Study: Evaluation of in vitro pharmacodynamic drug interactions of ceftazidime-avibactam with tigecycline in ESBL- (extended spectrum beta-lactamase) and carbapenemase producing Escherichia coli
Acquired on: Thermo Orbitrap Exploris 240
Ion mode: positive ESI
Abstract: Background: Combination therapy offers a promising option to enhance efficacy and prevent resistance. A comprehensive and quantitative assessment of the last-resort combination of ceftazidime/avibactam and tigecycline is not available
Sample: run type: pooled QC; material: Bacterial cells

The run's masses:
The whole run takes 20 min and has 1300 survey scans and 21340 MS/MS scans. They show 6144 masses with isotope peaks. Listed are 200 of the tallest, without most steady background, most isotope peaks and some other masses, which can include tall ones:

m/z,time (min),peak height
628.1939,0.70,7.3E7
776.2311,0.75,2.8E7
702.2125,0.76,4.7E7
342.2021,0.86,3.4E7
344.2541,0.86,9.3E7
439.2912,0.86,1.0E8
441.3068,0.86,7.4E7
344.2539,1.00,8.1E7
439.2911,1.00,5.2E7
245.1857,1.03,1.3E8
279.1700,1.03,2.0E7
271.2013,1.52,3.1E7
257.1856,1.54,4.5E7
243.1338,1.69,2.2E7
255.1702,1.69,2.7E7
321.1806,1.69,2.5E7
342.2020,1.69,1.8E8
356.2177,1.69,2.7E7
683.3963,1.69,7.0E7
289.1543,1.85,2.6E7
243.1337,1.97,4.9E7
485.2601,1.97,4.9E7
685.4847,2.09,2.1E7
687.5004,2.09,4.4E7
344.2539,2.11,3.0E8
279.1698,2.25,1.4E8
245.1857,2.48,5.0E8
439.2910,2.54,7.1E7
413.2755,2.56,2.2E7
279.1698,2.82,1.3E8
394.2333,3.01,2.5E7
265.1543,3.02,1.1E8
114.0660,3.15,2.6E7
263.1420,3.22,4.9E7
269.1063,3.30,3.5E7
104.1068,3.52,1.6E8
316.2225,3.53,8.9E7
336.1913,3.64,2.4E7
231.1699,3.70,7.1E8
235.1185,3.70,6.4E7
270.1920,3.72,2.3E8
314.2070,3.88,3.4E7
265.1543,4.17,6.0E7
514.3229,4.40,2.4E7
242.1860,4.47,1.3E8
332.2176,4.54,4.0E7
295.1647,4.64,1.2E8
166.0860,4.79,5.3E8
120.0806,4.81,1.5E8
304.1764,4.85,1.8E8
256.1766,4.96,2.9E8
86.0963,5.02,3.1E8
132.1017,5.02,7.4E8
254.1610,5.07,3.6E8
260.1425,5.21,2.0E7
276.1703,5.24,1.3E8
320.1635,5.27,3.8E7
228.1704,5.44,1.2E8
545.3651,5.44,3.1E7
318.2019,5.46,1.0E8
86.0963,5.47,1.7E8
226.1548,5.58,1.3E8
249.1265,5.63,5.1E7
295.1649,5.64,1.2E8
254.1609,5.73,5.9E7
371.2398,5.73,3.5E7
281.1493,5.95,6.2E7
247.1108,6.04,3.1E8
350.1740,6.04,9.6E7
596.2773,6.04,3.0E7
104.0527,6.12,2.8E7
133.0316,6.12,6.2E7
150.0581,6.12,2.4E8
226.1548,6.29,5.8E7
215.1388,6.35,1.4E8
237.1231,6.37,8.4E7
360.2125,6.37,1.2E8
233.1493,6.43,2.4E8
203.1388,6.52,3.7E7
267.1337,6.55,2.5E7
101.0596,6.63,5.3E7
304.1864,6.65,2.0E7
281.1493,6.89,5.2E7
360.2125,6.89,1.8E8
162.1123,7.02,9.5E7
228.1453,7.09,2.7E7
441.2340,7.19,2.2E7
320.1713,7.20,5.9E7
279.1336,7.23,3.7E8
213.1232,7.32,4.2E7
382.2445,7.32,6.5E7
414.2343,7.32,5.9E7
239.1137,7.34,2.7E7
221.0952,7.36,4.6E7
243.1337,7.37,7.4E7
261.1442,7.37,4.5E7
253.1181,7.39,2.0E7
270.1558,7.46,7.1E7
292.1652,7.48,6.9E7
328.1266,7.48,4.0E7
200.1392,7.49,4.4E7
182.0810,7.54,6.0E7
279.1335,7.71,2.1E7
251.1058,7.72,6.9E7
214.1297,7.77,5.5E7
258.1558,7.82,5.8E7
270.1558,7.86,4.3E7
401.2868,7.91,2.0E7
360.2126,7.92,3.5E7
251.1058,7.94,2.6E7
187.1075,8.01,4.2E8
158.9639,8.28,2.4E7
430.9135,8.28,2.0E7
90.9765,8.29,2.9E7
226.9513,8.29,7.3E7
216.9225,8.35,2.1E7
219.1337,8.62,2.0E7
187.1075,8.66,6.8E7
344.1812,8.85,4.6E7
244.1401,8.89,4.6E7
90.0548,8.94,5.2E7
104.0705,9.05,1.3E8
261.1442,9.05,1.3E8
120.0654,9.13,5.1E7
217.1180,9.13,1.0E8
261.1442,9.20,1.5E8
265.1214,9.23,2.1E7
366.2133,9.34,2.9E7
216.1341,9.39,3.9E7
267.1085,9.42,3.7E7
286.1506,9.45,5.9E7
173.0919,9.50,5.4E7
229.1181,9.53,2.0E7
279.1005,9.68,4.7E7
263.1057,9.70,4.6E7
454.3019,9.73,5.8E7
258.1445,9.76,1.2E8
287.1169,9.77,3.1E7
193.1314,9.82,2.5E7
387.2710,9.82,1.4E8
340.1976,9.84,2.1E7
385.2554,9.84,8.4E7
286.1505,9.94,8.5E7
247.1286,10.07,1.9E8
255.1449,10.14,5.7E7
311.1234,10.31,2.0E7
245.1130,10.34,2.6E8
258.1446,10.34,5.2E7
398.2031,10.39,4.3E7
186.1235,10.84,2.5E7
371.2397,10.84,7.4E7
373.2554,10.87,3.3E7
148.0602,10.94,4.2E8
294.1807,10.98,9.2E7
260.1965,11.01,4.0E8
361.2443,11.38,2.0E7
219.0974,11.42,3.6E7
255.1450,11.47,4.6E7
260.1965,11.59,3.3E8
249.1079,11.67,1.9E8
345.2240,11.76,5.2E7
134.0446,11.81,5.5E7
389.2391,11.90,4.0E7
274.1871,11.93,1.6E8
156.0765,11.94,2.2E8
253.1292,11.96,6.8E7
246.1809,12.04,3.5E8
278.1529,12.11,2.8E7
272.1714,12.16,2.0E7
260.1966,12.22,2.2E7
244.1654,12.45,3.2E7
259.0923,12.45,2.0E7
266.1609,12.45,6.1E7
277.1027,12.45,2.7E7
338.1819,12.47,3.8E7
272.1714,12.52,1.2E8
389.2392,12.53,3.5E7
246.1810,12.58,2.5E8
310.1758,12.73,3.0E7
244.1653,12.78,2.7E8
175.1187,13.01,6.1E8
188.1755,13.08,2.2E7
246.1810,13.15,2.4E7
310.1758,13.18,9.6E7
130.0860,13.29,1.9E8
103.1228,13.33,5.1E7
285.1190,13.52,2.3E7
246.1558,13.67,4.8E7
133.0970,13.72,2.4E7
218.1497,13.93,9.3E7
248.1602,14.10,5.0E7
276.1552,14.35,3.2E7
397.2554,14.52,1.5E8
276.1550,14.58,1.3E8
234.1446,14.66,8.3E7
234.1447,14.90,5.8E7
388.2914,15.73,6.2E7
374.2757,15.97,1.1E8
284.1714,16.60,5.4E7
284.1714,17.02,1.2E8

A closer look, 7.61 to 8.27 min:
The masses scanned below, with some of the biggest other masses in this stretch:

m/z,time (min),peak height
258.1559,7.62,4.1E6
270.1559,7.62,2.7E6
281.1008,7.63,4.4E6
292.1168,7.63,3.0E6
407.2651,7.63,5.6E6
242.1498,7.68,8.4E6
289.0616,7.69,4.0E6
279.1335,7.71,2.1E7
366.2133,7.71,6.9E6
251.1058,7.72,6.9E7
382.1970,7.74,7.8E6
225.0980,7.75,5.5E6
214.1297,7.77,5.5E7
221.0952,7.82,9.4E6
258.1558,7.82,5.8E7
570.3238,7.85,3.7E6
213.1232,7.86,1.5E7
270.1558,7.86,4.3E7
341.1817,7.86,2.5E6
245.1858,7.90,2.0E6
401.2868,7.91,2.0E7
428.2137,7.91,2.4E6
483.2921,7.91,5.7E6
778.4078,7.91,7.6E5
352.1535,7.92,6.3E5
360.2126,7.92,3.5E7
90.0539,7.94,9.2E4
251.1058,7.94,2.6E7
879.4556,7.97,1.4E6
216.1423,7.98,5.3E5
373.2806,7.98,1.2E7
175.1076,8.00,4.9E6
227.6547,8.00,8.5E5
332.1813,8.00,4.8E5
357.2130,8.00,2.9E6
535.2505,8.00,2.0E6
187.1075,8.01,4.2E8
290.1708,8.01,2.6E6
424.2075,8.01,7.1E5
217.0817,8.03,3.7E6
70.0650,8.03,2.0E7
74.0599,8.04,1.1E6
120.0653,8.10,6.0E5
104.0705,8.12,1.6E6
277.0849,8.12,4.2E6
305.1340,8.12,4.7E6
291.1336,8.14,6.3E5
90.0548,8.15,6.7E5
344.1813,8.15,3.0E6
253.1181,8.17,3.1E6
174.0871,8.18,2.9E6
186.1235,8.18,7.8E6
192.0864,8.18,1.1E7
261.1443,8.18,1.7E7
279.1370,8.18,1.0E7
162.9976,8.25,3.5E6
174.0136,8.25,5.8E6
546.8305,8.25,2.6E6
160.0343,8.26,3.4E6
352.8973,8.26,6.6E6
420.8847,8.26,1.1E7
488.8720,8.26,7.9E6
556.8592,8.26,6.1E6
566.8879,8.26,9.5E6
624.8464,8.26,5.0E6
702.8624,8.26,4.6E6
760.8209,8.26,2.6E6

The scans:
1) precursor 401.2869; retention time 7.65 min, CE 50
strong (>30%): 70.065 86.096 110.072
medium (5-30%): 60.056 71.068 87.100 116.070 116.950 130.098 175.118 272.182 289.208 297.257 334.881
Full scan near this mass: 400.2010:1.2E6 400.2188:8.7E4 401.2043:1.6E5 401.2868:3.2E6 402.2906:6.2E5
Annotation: [M+H]+ of C18H36N6O4; a weak lead is leucylisoleucylarginine, CCC(C)C(NC(=O)C(N)CC(C)C)C(=O)NC(CCCN=C(N)N)C(=O)O or something close to it. Class: Polypeptides.

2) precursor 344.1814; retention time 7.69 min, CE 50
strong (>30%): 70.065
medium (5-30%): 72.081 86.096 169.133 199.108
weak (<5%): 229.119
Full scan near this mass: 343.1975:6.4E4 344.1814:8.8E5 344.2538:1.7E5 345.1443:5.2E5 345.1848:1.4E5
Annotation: Fragment formulas: 199.108 C9H15N2O3+, 169.133 C9H17N2O+, 72.081 C4H10N+, 70.065 C4H8N+. Likely Pro-Val-Glu, CC(C)C(NC(=O)C1CCCN1)C(=O)NC(CCC(=O)O)C(=O)O or a close isomer (C15H25N3O6, [M+H]+).

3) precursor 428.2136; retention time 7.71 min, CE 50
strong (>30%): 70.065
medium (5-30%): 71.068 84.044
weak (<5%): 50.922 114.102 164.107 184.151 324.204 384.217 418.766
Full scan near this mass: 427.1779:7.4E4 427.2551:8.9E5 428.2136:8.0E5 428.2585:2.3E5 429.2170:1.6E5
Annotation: Fragments with one fitting formula: 84.044 C4H6NO+, 70.065 C4H8N+. Commonly read as 70.065 (proline immonium), though other structures fit.

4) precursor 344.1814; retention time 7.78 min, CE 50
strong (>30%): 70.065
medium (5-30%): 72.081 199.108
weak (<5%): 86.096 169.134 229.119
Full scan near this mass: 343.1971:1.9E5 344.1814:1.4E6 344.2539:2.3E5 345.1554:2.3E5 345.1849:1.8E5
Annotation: [M+H]+ of C15H25N3O6; a weak lead is Pro-Glu-Val, CC(C)C(NC(=O)C(CCC(=O)O)NC(=O)C1CCCN1)C(=O)O or something close to it. Class: Carboxylic acids and derivatives.

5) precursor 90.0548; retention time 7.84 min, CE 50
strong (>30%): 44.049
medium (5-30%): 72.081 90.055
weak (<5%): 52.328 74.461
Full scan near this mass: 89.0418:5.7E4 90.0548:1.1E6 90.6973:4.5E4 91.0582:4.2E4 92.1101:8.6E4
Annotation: Tentatively Alanine, CC(N)C(=O)O (C3H7NO2, [M+H]+). Class: Carboxylic acids and derivatives.
Candidates for C3H7NO2 [M+H]+, with the chance of each: Alanine, CC(N)C(=O)O, p=51%; Sarcosine, CNCC(=O)O, p=13%; other, p=36%

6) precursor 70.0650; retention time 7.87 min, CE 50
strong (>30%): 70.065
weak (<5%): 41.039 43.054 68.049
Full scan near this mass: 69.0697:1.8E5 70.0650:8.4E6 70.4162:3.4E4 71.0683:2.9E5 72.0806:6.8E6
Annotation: Assigned product ions: 43.054 C3H7+, 41.039 C3H5+. Ion formula C4H8N+; adduct and structure open. Possibly formed in the source.

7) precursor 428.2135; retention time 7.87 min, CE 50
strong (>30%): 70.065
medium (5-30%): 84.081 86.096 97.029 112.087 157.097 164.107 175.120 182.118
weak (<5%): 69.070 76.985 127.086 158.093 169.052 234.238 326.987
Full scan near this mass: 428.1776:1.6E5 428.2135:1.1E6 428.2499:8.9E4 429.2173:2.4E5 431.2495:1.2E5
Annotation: Ranked ion formulas (unconfirmed): C18H30N5O7+, score 0.44. Fragments with one fitting formula: 164.107 C10H14NO+, 97.029 C5H5O2+, 86.096 C5H12N+, 84.081 C5H10N+, 70.065 C4H8N+. Commonly read as 70.065 (proline immonium), though other structures fit.

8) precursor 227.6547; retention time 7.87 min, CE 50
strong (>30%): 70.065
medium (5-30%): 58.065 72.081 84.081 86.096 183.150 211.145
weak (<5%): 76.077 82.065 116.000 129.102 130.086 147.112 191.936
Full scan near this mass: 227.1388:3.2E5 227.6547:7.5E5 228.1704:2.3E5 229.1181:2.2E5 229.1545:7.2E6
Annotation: Not annotated.

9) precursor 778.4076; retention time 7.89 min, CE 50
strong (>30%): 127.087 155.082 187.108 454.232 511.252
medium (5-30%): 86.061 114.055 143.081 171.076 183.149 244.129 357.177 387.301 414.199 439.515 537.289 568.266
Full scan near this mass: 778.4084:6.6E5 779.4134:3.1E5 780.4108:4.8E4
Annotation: Fragments with one fitting formula: 171.076 C7H11N2O3+, 155.082 C7H11N2O2+, 127.087 C6H11N2O+, 114.055 C5H8NO2+.

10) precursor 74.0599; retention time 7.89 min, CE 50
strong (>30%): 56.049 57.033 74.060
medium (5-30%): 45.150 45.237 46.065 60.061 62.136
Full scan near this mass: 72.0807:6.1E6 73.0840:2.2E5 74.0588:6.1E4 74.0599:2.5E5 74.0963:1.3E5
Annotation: C3H8NO+; most likely C3H7NO as [M+H]+. No structure assigned.
Candidates for C3H7NO [M+H]+, with the chance of each: Aminoacetone, CC(=O)CN, p=39%; Propanamide, CCC(N)=O, p=9%; 2-aminoprop-2-en-1-ol, C=C(N)CO, p=3%; other, p=49%

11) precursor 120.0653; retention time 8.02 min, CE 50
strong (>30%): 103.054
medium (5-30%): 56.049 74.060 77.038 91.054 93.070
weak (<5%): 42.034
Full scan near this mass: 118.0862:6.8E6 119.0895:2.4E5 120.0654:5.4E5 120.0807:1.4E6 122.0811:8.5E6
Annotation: Peaks explained: 74.060 C3H8NO+, 56.049 C3H6N+. Ion formula C4H10NO3+; adduct and structure open. The spectrum may be mixed.

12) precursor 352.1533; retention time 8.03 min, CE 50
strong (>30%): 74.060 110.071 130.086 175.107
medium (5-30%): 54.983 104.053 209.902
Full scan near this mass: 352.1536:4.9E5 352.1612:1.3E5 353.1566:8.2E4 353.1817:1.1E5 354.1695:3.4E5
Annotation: C13H26N3O6S+; most likely C13H25N3O6S as [M+H]+. No structure assigned. This scan alone may not settle the call.
Candidates for C13H25N3O6S [M+H]+, with the chance of each: Thr-Thr-Met, CSCCC(NC(=O)C(NC(=O)C(N)C(C)O)C(C)O)C(=O)O, p=47%; other, p=53%

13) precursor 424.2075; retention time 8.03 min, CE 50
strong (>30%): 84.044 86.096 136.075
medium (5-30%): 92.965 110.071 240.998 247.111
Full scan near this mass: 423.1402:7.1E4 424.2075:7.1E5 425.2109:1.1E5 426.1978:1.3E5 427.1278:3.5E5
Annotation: [M+H]+ of C20H29N3O7; a weak lead is Leu-Tyr-Glu, CC(C)CC(N)C(=O)NC(Cc1ccc(O)cc1)C(=O)NC(CCC(=O)O)C(=O)O or something close to it.

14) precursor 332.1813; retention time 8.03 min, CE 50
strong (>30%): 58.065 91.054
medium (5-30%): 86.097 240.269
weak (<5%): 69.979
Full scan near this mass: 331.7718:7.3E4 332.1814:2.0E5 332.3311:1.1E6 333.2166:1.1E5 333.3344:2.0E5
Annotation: C14H26N3O6+; most likely C14H25N3O6 as [M+H]+. No structure assigned. This scan alone may not settle the call. The spectrum may be mixed.
Candidates for C14H25N3O6 [M+H]+, with the chance of each: Ile-Ala-Glu, CCC(C)C(N)C(=O)NC(C)C(=O)NC(CCC(=O)O)C(=O)O, p=25%; Ala-Ile-Glu, CCC(C)C(NC(=O)C(C)N)C(=O)NC(CCC(=O)O)C(=O)O, p=11%; other, p=64%

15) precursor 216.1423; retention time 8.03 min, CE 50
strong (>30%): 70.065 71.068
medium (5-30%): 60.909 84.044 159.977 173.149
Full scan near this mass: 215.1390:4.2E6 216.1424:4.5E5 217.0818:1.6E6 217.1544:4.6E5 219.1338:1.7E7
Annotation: Likely H-Pro-Val-OH, CC(C)C(NC(=O)C1CCCN1)C(=O)O or a close isomer (C10H18N2O3, [M+H]+). Class: Carboxylic acids and derivatives. The selected precursor is its M+1 isotope peak.

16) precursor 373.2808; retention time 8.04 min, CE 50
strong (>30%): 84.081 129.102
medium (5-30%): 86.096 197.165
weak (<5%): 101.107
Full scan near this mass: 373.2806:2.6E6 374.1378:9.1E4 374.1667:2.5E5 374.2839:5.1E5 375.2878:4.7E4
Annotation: [M+H]+ of C18H36N4O4; a weak lead is Leu-Lys-Leu, CC(C)CC(N)C(=O)NC(CCCCN)C(=O)NC(CC(C)C)C(=O)O or something close to it. Class: Polypeptides.

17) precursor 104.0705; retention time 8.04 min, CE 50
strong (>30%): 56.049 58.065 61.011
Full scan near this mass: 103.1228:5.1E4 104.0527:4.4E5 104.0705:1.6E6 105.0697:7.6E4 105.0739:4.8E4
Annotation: Fragments: 58.065 C3H8N+, 56.049 C3H6N+. C4H10NO2+; most likely C4H9NO2 as [M+H]+. No structure assigned.
Candidates for C4H9NO2 [M+H]+, with the chance of each: (3-aminooxetan-3-yl)methanol, NC1(CO)COC1, p=11%; other, p=89%

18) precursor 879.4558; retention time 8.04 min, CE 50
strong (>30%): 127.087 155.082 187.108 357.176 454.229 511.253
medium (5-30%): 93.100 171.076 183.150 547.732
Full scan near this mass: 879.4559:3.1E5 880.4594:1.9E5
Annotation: Fragments: 187.108 C8H15N2O3+, 183.150 C10H19N2O+, 171.076 C7H11N2O3+, 155.082 C7H11N2O2+, 127.087 C6H11N2O+. Best ion formula, uncertain: C39H63N10O13+.

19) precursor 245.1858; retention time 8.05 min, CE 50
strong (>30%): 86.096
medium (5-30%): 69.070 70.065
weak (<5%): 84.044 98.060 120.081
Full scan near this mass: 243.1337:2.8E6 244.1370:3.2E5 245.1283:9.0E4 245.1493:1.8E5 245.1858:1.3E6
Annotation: [M+H]+ of C12H24N2O3; a weak lead is H-Leu-Ile-OH, CCC(C)C(NC(=O)C(N)CC(C)C)C(=O)O or something close to it.

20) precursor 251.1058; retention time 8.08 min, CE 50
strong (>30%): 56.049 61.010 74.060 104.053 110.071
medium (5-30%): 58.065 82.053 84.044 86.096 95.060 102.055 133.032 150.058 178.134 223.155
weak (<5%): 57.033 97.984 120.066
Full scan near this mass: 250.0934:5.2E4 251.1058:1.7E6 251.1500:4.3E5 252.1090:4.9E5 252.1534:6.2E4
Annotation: Fragments with one fitting formula: 110.071 C5H8N3+, 86.096 C5H12N+, 84.044 C4H6NO+, 74.060 C3H8NO+, 56.049 C3H6N+. Commonly read as 110.071 (histidine immonium), though other structures fit.

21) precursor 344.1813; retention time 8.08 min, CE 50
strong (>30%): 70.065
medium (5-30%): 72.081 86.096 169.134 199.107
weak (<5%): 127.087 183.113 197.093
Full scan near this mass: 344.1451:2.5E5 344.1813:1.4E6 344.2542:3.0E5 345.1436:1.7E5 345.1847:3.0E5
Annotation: [M+H]+ of C15H25N3O6; a weak lead is Pro-Glu-Val, CC(C)C(NC(=O)C(CCC(=O)O)NC(=O)C1CCCN1)C(=O)O or something close to it.

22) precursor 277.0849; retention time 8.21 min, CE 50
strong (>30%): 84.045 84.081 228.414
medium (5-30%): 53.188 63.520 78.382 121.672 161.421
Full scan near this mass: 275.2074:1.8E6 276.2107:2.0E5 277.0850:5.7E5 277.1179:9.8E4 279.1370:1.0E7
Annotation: Best ion formula, uncertain: C10H17N2O5S+. Some main peaks are unassigned, so the spectrum may be mixed.

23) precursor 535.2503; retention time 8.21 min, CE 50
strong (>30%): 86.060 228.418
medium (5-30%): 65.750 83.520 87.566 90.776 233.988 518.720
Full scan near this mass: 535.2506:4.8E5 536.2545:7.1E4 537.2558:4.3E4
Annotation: Ion formula C24H35N6O8+; adduct and structure open. This scan alone may not settle the call. Some main peaks are unassigned, so the spectrum may be mixed.

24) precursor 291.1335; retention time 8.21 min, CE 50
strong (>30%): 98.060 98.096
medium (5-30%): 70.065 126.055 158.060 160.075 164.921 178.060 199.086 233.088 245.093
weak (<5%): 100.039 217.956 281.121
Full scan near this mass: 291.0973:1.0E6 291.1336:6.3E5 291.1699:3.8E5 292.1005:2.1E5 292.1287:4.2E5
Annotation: C15H19N2O4+; most likely C15H18N2O4 as [M+H]+. No structure assigned. The spectrum may be mixed.

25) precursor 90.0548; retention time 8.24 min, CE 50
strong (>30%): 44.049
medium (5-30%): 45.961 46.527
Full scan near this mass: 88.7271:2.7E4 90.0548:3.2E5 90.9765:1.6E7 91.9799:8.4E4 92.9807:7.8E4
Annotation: Ion formula C3H8NO2+; adduct and structure open.
Candidates for C3H7NO2 [M+H]+, with the chance of each: Alanine, CC(N)C(=O)O, p=11%; beta-Alanine, NCCC(=O)O, p=6%; Sarcosine, CNCC(=O)O, p=5%; other, p=78%

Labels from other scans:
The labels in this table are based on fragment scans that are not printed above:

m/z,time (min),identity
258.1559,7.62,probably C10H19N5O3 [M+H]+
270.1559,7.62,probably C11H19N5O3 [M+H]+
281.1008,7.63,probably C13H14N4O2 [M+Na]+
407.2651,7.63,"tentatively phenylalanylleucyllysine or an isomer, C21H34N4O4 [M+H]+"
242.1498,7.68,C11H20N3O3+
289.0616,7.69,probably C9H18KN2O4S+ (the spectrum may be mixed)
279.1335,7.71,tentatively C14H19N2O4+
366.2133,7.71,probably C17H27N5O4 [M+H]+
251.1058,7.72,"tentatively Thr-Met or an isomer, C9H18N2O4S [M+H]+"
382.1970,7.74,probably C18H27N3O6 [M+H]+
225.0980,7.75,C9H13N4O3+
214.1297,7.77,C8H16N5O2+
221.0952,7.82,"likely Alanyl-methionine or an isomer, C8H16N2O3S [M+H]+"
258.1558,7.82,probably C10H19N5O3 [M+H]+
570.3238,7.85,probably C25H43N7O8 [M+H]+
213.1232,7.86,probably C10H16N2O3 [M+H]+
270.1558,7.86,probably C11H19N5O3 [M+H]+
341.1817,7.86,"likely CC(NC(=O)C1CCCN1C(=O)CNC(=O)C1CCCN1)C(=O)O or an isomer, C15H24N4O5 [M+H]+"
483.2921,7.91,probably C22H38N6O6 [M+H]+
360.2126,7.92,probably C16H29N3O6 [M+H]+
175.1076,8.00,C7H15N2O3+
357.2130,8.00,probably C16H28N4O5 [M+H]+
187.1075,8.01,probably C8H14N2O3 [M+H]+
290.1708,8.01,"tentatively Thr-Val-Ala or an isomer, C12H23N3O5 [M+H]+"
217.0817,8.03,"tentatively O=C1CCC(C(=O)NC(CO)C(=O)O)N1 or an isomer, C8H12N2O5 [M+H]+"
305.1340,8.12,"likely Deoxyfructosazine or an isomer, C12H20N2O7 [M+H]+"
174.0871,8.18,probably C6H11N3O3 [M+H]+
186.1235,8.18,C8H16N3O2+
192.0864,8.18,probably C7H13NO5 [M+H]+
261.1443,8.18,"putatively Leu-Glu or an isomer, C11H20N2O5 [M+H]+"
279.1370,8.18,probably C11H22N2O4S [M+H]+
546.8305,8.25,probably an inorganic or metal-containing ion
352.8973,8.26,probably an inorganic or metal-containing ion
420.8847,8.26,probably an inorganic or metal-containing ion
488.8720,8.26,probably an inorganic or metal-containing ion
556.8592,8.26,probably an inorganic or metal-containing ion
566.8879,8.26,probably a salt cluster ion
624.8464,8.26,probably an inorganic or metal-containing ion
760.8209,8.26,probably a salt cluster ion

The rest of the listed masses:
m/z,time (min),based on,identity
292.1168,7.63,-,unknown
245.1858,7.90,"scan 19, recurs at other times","tentatively H-Leu-Ile-OH or an isomer, C12H24N2O3 [M+H]+ (perhaps background, or a peak's tail)"
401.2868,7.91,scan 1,"tentatively leucylisoleucylarginine or an isomer, C18H36N6O4 [M+H]+"
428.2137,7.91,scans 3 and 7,unknown
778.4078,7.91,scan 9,unknown
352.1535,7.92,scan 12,probably C13H25N3O6S [M+H]+
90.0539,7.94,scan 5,"tentatively Alanine, C3H7NO2 [M+H]+"
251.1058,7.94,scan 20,unknown
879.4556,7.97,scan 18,tentatively C39H63N10O13+
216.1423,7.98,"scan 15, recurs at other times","perhaps an isotope peak of C10H19N2O3+ (perhaps background, or a peak's tail)"
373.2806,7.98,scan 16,"tentatively Leu-Lys-Leu or an isomer, C18H36N4O4 [M+H]+"
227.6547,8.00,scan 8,unknown
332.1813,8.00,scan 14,probably C14H25N3O6 [M+H]+ (the spectrum may be mixed)
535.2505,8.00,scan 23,probably C24H35N6O8+ (the spectrum may be mixed)
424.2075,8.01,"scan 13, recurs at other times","tentatively Leu-Tyr-Glu or an isomer, C20H29N3O7 [M+H]+ (perhaps background, or a peak's tail)"
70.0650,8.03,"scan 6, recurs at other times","C4H8N+ (perhaps background, or a peak's tail)"
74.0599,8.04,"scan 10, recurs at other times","probably C3H7NO [M+H]+ (perhaps background, or a peak's tail)"
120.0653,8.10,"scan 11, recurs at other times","probably C4H10NO3+ (the spectrum may be mixed) (perhaps background, or a peak's tail)"
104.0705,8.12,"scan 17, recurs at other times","probably C4H9NO2 [M+H]+ (perhaps background, or a peak's tail)"
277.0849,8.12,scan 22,tentatively C10H17N2O5S+ (the spectrum may be mixed)
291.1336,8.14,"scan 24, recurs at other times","probably C15H18N2O4 [M+H]+ (the spectrum may be mixed) (perhaps background, or a peak's tail)"
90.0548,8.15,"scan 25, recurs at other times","C3H8NO2+ (perhaps background, or a peak's tail)"
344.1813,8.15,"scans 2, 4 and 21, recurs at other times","likely Pro-Val-Glu or an isomer, C15H25N3O6 [M+H]+ (perhaps background, or a peak's tail)"
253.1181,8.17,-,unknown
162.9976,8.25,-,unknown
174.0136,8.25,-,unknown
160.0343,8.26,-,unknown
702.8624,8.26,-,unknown